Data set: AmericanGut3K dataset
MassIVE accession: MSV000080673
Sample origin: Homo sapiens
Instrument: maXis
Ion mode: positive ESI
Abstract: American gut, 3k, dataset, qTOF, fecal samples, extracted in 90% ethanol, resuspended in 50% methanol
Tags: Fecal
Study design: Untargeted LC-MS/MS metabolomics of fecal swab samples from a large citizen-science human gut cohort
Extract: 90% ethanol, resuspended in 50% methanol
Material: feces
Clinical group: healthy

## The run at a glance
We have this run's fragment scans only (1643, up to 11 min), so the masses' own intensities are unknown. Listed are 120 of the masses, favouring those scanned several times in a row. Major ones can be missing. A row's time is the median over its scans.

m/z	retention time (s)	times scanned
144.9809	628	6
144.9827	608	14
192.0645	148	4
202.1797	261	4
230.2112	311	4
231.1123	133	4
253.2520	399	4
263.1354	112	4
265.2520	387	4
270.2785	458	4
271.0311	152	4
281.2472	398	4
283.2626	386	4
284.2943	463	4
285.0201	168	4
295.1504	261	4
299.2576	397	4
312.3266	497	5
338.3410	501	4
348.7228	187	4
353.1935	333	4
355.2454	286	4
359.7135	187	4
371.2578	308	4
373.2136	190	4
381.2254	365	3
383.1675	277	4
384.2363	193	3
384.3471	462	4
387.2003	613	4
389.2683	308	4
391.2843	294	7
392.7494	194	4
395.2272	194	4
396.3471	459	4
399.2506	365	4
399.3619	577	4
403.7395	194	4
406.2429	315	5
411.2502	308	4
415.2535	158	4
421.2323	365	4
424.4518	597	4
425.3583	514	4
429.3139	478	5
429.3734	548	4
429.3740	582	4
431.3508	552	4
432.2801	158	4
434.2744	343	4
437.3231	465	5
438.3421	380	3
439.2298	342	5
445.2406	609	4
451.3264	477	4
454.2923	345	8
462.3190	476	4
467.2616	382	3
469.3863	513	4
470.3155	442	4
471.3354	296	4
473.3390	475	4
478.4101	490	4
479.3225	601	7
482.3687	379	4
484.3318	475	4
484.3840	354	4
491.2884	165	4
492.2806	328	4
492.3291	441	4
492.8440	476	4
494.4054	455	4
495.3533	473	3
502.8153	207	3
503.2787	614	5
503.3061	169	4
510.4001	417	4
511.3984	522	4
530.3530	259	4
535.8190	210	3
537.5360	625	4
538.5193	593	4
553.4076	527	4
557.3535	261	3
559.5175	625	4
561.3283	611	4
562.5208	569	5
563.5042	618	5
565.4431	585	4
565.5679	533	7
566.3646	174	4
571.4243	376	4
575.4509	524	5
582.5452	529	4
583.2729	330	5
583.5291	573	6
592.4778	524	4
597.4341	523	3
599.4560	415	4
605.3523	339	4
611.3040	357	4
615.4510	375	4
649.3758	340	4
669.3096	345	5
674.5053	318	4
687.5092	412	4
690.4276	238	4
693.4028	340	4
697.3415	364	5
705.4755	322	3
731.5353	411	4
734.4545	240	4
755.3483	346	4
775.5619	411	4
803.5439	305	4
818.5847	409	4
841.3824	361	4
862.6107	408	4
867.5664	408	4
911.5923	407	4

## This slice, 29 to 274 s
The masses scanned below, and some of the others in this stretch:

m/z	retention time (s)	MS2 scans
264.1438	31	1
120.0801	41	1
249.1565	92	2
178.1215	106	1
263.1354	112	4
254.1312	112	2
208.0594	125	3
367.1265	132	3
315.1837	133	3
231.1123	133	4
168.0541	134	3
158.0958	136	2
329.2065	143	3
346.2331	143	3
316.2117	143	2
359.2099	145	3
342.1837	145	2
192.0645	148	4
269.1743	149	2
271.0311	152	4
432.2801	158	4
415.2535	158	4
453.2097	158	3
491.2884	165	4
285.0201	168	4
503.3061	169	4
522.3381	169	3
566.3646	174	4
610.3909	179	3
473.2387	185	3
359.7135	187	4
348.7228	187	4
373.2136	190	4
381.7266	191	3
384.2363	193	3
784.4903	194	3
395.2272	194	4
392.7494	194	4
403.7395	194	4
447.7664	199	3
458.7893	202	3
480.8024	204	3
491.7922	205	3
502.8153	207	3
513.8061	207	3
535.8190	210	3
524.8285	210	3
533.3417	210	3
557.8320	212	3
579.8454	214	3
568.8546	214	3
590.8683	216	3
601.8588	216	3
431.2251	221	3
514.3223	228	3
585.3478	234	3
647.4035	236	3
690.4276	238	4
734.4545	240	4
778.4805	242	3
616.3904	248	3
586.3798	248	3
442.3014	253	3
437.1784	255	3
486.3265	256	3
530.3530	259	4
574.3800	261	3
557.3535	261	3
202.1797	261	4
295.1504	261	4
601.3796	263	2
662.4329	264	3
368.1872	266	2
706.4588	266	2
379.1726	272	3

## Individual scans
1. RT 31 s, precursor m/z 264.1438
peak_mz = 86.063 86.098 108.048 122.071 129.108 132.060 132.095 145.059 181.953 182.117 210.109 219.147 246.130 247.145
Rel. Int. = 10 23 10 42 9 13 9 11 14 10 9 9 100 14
The ion is C11H22NO6+. A better scan would help confirm this.

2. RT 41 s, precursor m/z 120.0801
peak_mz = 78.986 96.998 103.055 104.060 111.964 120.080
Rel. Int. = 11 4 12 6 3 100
The ion is C8H10N+. A better scan would help confirm this.

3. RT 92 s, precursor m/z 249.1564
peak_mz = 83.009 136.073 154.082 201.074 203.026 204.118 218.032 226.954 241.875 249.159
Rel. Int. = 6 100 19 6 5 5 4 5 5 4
Best ion formula, uncertain: C12H22N2NaO2+. Estimated probability 0.62.
Peaks: m/z 249.159 C12H22N2NaO2+ (precursor) | m/z 154.082 C6H13NNaO2+ (loss of C6H9N) | m/z 136.073 C6H11NNaO+ (loss of C6H11NO) | m/z 83.009 C2H4NaO2+ (loss of C10H18N2)

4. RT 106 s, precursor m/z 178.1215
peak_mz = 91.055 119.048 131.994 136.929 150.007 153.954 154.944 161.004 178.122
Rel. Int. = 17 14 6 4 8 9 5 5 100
The ion is C11H16NO+. A better scan would help confirm this.

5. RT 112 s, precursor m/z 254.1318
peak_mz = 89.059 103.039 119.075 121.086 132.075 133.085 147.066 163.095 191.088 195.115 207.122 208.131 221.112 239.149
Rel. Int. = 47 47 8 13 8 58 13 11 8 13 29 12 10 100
Reads as magnesium adduct ion (MgC8H21N3O3Na+). Estimated probability 0.52.

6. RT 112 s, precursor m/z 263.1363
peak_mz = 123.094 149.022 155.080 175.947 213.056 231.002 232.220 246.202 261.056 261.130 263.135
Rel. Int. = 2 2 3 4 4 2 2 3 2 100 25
Best ion formula, uncertain: C12H20N2NaO3+. Another ion of the same compound would help confirm this.

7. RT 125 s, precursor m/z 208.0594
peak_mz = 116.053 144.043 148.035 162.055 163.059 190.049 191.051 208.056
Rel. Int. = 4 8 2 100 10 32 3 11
Ion C10H10NO4+, likely [M+H]+ of C10H9NO4; structure open. A better scan would help confirm this. Estimated probability 0.72.
Peaks: m/z 190.049 C10H8NO3+ (loss of H2O) | m/z 162.055 C9H8NO2+ (loss of CH2O2)

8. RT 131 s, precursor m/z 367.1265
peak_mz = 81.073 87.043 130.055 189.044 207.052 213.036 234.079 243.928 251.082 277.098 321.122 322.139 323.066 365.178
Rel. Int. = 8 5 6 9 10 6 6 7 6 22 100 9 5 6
Best ion formula, uncertain: C20H19N2O5+. A better scan would help confirm this. Estimated probability 0.86.
Peaks: m/z 323.066 C17H11N2O5+ (loss of C3H8) | m/z 321.122 C19H17N2O3+ (loss of CH2O2) | m/z 207.052 C10H9NO4+• | m/z 87.043 C4H7O2+

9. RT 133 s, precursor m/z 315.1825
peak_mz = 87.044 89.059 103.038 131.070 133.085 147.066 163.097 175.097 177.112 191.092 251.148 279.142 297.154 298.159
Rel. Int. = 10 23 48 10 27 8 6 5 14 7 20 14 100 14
Reads as magnesium adduct ion (MgC15H31O3S+). Estimated probability 0.50.

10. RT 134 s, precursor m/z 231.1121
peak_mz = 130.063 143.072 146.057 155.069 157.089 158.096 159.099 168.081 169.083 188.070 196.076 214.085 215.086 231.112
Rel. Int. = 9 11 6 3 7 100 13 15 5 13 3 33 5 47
[M+H]+ of C13H14N2O2, probably Tetrahydroharman-3-carboxylic acid, CC1NC(C(=O)O)Cc2c1[nH]c1ccccc21. Estimated probability 0.73. Likely class: Harmala alkaloids.
Possible structures for C13H14N2O2 [M+H]+ (probability): Tetrahydroharman-3-carboxylic acid, CC1NC(C(=O)O)Cc2c1[nH]c1ccccc21 (73%) | not listed (27%)
Peaks: m/z 231.112 C13H15N2O2+ (precursor) | m/z 214.085 C13H12NO2+ (loss of NH3) | m/z 188.070 C11H10NO2+ (loss of C2H5N) | m/z 168.081 C12H10N+ (loss of CH5NO2) | m/z 158.096 C11H12N+ (loss of C2H3NO2) | m/z 143.072 C10H9N+•

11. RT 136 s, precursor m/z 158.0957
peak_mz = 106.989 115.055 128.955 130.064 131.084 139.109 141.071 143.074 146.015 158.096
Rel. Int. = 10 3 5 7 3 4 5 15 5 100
Best ion formula, uncertain: C11H12N+. Possibly formed in the source.

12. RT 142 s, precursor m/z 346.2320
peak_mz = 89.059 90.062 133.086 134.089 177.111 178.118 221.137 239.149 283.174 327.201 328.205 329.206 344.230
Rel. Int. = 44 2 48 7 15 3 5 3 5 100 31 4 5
Small ions: 133.086 C6H13O3+, 89.059 C4H9O2+. Commonly read as 133.086 (polyethylene glycol unit), 89.059 (polyethylene glycol unit), though other structures fit. No formula scored well. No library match.

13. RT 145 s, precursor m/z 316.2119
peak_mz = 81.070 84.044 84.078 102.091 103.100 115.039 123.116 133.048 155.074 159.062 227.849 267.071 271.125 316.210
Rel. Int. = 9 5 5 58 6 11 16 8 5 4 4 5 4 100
Best ion formula, uncertain: C16H30NO5+. Estimated probability 0.53.
Possible structures for C16H29NO5 [M+H]+ (probability): COC(=O)CCC(=O)OCCN1C(C)(C)CC(O)CC1(C)C (39%) | not listed (61%)
Peaks: m/z 316.210 C16H30NO5+ (precursor) | m/z 133.048 C5H9O4+ (loss of C11H21NO) | m/z 123.116 C9H15+ (loss of C7H15NO5) | m/z 115.039 C5H7O3+ | m/z 102.091 C5H12NO+ | m/z 84.044 C4H6NO+ | m/z 81.070 C6H9+

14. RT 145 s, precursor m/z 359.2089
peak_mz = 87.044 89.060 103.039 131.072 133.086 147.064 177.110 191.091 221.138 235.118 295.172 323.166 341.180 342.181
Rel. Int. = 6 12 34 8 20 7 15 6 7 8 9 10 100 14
Reads as magnesium adduct ion (MgC17H35O4S+). Estimated probability 0.81.

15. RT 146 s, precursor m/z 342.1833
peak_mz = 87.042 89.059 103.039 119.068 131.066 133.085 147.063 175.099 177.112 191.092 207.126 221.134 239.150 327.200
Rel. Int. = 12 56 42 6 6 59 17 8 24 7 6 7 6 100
Reads as magnesium adduct ion (MgC18H28N3S+). Estimated probability 0.64.

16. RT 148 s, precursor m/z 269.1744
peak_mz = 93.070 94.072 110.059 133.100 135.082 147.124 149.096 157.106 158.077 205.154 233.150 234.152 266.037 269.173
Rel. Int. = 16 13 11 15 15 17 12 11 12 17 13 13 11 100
Ion C15H25O4+, likely [M+H]+ of C15H24O4; structure open.

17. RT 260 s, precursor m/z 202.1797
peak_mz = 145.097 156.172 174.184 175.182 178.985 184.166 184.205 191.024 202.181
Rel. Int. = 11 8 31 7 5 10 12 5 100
Precursor loses CO to 174.184. Small ions: 174.184 C10H24NO+. No formula scored well. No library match.

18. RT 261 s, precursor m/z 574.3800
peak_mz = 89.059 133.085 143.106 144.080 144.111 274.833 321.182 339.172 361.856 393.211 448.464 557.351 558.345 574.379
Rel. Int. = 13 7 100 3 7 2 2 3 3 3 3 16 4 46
[M+NH4]+ of C26H52O12; best candidate, uncertain: CCCCCC(=O)OCCOCCOCCOCCOCCOCCOCCOCCOCCOCCO. Estimated probability 0.67. Likely class: Fatty Acyls.
Possible structures for C26H52O12 [M+NH4]+ (probability): CCCCCC(=O)OCCOCCOCCOCCOCCOCCOCCOCCOCCOCCO (67%) | CCC(C)(C)C(=O)OCCOCCOCCOCCOCCOCCOCCOCCOCCOCCO (4%) | not listed (29%)
Peaks: m/z 574.379 C26H56NO12+ (precursor) | m/z 558.345 C25H52NO12+ (loss of CH4) | m/z 557.351 C26H53O12+ (loss of NH3) | m/z 143.106 C8H15O2+ | m/z 133.085 C6H13O3+ | m/z 89.059 C4H9O2+

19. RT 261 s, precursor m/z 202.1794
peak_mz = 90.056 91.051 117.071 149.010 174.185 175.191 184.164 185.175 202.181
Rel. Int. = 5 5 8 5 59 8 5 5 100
Small ions: 174.185 C10H24NO+, 90.056 C3H8NO2+. Tentative formulas, best first: C11H24NO2+ 0.31. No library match.

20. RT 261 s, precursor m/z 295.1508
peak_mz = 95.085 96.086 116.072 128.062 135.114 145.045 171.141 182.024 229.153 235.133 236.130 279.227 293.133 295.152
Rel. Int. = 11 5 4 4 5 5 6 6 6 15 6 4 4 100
Best ion formula, uncertain: C14H24NaO5+. A better scan would help confirm this.

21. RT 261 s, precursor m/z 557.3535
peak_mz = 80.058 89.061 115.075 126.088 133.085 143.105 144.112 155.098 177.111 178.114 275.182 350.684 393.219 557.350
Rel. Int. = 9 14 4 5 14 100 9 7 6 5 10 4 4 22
Appears at about the same time as scan 18, and the two masses fit one molecule, C26H52O12, as [M+NH4]+ there and [M+H]+ here. That would make the ion C26H53O12+.

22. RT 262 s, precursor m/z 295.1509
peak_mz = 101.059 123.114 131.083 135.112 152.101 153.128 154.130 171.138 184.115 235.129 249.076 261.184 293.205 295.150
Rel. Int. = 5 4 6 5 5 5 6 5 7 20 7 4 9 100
The ion is C14H24NaO5+. A better scan would help confirm this.

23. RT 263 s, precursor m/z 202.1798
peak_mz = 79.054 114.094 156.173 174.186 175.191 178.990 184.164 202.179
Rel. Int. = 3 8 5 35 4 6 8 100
The ion is C11H24NO2+. A better scan would help confirm this.

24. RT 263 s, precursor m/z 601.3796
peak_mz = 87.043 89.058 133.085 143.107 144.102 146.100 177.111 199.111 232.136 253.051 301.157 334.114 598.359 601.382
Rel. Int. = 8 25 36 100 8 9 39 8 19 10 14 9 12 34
Best ion formula, uncertain: C28H57O13+. Estimated probability 0.75.
Peaks: m/z 601.382 C28H57O13+ (precursor) | m/z 301.157 C22H21O+ | m/z 199.111 C14H15O+ | m/z 143.107 C8H15O2+ | m/z 133.085 C6H13O3+ | m/z 87.043 C4H7O2+

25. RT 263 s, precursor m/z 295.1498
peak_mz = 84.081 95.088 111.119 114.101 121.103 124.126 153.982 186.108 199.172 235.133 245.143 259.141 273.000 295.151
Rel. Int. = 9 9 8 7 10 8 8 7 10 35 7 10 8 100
Small ions: 114.101 C5H12N3+, 84.081 C5H10N+. Commonly read as 84.081 (lysine or pipecolate immonium), though other structures fit. No formula scored well. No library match.

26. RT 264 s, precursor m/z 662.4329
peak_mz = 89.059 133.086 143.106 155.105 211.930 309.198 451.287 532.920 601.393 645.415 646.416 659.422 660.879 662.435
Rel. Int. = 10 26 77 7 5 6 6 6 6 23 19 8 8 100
Small ions: 133.086 C6H13O3+, 89.059 C4H9O2+. Commonly read as 133.086 (polyethylene glycol unit), though other structures fit. No formula scored well. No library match.

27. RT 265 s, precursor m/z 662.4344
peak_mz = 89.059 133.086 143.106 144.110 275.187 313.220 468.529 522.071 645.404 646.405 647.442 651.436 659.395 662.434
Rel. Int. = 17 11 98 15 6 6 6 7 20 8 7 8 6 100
Precursor loses NH3 to 645.404. Small ions: 89.059 C4H9O2+. Commonly read as 89.059 (polyethylene glycol unit), though other structures fit. Tentative formulas, best first: C36H60N3O8+ 0.28. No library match.

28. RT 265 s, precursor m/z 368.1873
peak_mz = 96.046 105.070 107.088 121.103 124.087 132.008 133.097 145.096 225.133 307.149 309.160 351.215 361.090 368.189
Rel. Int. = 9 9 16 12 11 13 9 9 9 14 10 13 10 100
The ion is C19H30NO4S+. A better scan would help confirm this.

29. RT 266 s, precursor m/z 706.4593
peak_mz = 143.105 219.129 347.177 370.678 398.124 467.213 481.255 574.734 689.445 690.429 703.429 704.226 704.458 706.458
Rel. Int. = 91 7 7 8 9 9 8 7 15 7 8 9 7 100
Best ion formula, uncertain: C32H68NO15+. A better scan would help confirm this. Some main peaks are unassigned, so the spectrum may be mixed.

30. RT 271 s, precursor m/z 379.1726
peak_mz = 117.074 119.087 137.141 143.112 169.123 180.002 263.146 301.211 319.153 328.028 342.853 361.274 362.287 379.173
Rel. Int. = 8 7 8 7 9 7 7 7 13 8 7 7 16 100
Best ion formula, uncertain: C20H27O7+. A better scan would help confirm this.

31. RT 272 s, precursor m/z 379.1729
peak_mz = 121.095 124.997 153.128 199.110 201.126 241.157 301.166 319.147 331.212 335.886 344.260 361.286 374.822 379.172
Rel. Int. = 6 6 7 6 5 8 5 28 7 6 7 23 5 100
Best ion formula, uncertain: C18H28NaO7+.

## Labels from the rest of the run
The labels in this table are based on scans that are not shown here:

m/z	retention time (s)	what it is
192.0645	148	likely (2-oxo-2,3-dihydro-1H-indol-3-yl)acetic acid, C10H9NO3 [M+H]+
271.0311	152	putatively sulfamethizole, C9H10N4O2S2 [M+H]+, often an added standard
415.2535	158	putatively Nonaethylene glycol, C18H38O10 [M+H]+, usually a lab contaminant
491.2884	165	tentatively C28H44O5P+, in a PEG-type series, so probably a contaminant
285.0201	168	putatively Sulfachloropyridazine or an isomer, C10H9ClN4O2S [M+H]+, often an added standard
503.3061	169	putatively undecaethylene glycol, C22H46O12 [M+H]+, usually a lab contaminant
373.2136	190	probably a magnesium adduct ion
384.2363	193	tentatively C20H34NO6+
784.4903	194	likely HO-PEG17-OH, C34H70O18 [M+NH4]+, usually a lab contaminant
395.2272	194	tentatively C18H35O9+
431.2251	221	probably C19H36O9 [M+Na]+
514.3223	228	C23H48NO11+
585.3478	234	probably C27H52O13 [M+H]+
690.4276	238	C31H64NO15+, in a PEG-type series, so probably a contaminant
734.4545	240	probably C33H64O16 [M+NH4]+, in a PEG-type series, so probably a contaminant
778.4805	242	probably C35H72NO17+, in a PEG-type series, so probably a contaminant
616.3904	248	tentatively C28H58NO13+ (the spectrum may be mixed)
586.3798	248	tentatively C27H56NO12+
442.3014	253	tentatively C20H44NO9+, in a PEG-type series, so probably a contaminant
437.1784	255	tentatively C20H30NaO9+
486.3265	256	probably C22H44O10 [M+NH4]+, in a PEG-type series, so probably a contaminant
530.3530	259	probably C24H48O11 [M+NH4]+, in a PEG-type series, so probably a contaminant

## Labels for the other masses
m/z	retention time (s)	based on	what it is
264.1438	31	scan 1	probably C11H22NO6+
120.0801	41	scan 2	probably C8H10N+
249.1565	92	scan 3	tentatively C12H22N2NaO2+
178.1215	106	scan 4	probably C11H16NO+
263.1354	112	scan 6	tentatively C12H20N2NaO3+
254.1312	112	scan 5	probably a magnesium adduct ion
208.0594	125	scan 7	probably C10H9NO4 [M+H]+
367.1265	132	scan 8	tentatively C20H19N2O5+
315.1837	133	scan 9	probably a magnesium adduct ion, in a PEG-type series, so probably a contaminant
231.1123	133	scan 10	likely Tetrahydroharman-3-carboxylic acid, C13H14N2O2 [M+H]+
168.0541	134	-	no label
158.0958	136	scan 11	tentatively C11H12N+
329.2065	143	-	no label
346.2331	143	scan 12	no label
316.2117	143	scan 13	tentatively C16H30NO5+
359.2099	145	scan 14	probably a magnesium adduct ion, in a PEG-type series, so probably a contaminant
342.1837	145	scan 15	probably a magnesium adduct ion, in a PEG-type series, so probably a contaminant
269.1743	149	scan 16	probably C15H24O4 [M+H]+
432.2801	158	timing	probably [M+NH4]+ of the molecule that gives 415.2535 (putatively Nonaethylene glycol), usually a lab contaminant
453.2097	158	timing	probably [M+K]+ of the molecule that gives 415.2535 (putatively Nonaethylene glycol), usually a lab contaminant
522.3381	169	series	probably a PEG-type polymer or detergent, in a series with steps of C2H4O
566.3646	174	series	probably a PEG-type polymer or detergent, in a series with steps of C2H4O
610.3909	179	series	probably a PEG-type polymer or detergent, in a series with steps of C2H4O
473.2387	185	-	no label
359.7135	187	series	probably a PEG-type polymer or detergent, in a series with steps of C2H4O
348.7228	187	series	probably a PEG-type polymer or detergent, in a series with steps of C2H4O
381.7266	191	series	probably a PEG-type polymer or detergent, in a series with steps of C2H4O
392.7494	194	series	probably a PEG-type polymer or detergent, in a series with steps of C2H4O
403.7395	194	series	probably a PEG-type polymer or detergent, in a series with steps of C2H4O
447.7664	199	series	probably a PEG-type polymer or detergent, in a series with steps of C2H4O
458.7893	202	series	probably a PEG-type polymer or detergent, in a series with steps of C2H4O
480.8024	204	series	probably a PEG-type polymer or detergent, in a series with steps of C2H4O
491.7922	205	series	probably a PEG-type polymer or detergent, in a series with steps of C2H4O
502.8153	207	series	probably a PEG-type polymer or detergent, in a series with steps of C2H4O
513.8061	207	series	probably a PEG-type polymer or detergent, in a series with steps of C2H4O
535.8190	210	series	probably a PEG-type polymer or detergent, in a series with steps of C2H4O
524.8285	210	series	probably a PEG-type polymer or detergent, in a series with steps of C2H4O
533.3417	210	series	probably a PEG-type polymer or detergent, in a series with steps of C2H4O
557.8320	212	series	probably a PEG-type polymer or detergent, in a series with steps of C2H4O
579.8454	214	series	probably a PEG-type polymer or detergent, in a series with steps of C2H4O
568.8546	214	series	probably a PEG-type polymer or detergent, in a series with steps of C2H4O
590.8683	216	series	probably a PEG-type polymer or detergent, in a series with steps of C2H4O
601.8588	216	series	probably a PEG-type polymer or detergent, in a series with steps of C2H4O
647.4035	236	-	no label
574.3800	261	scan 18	tentatively CCCCCC(=O)OCCOCCOCCOCCOCCOCCOCCOCCOCCOCCO, C26H52O12 [M+NH4]+, usually a lab contaminant
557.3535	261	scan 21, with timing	probably [M+H]+ of the molecule that gives 574.3800 (tentatively CCCCCC(=O)OCCOCCOCCOCCOCCOCCOCCOCCOCCOCCO), usually a lab contaminant
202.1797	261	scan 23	probably C11H24NO2+
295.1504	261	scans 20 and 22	tentatively C14H24NaO5+
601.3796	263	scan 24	tentatively C28H57O13+, in a PEG-type series, so probably a contaminant
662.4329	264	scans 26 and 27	no label
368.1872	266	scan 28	probably C19H30NO4S+
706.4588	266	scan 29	tentatively C32H68NO15+ (the spectrum may be mixed)
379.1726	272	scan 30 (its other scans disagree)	tentatively C20H27O7+

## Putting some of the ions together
- At 158 s, 3 masses probably come from one molecule, putatively Nonaethylene glycol (C18H38O10), usually a lab contaminant: 415.2535 [M+H]+, 432.2801 [M+NH4]+ and 453.2097 [M+K]+.
- At 261 s, 2 masses probably come from one molecule, tentatively CCCCCC(=O)OCCOCCOCCOCCOCCOCCOCCOCCOCCOCCO (C26H52O12), usually a lab contaminant: 574.3800 [M+NH4]+ and 557.3535 [M+H]+.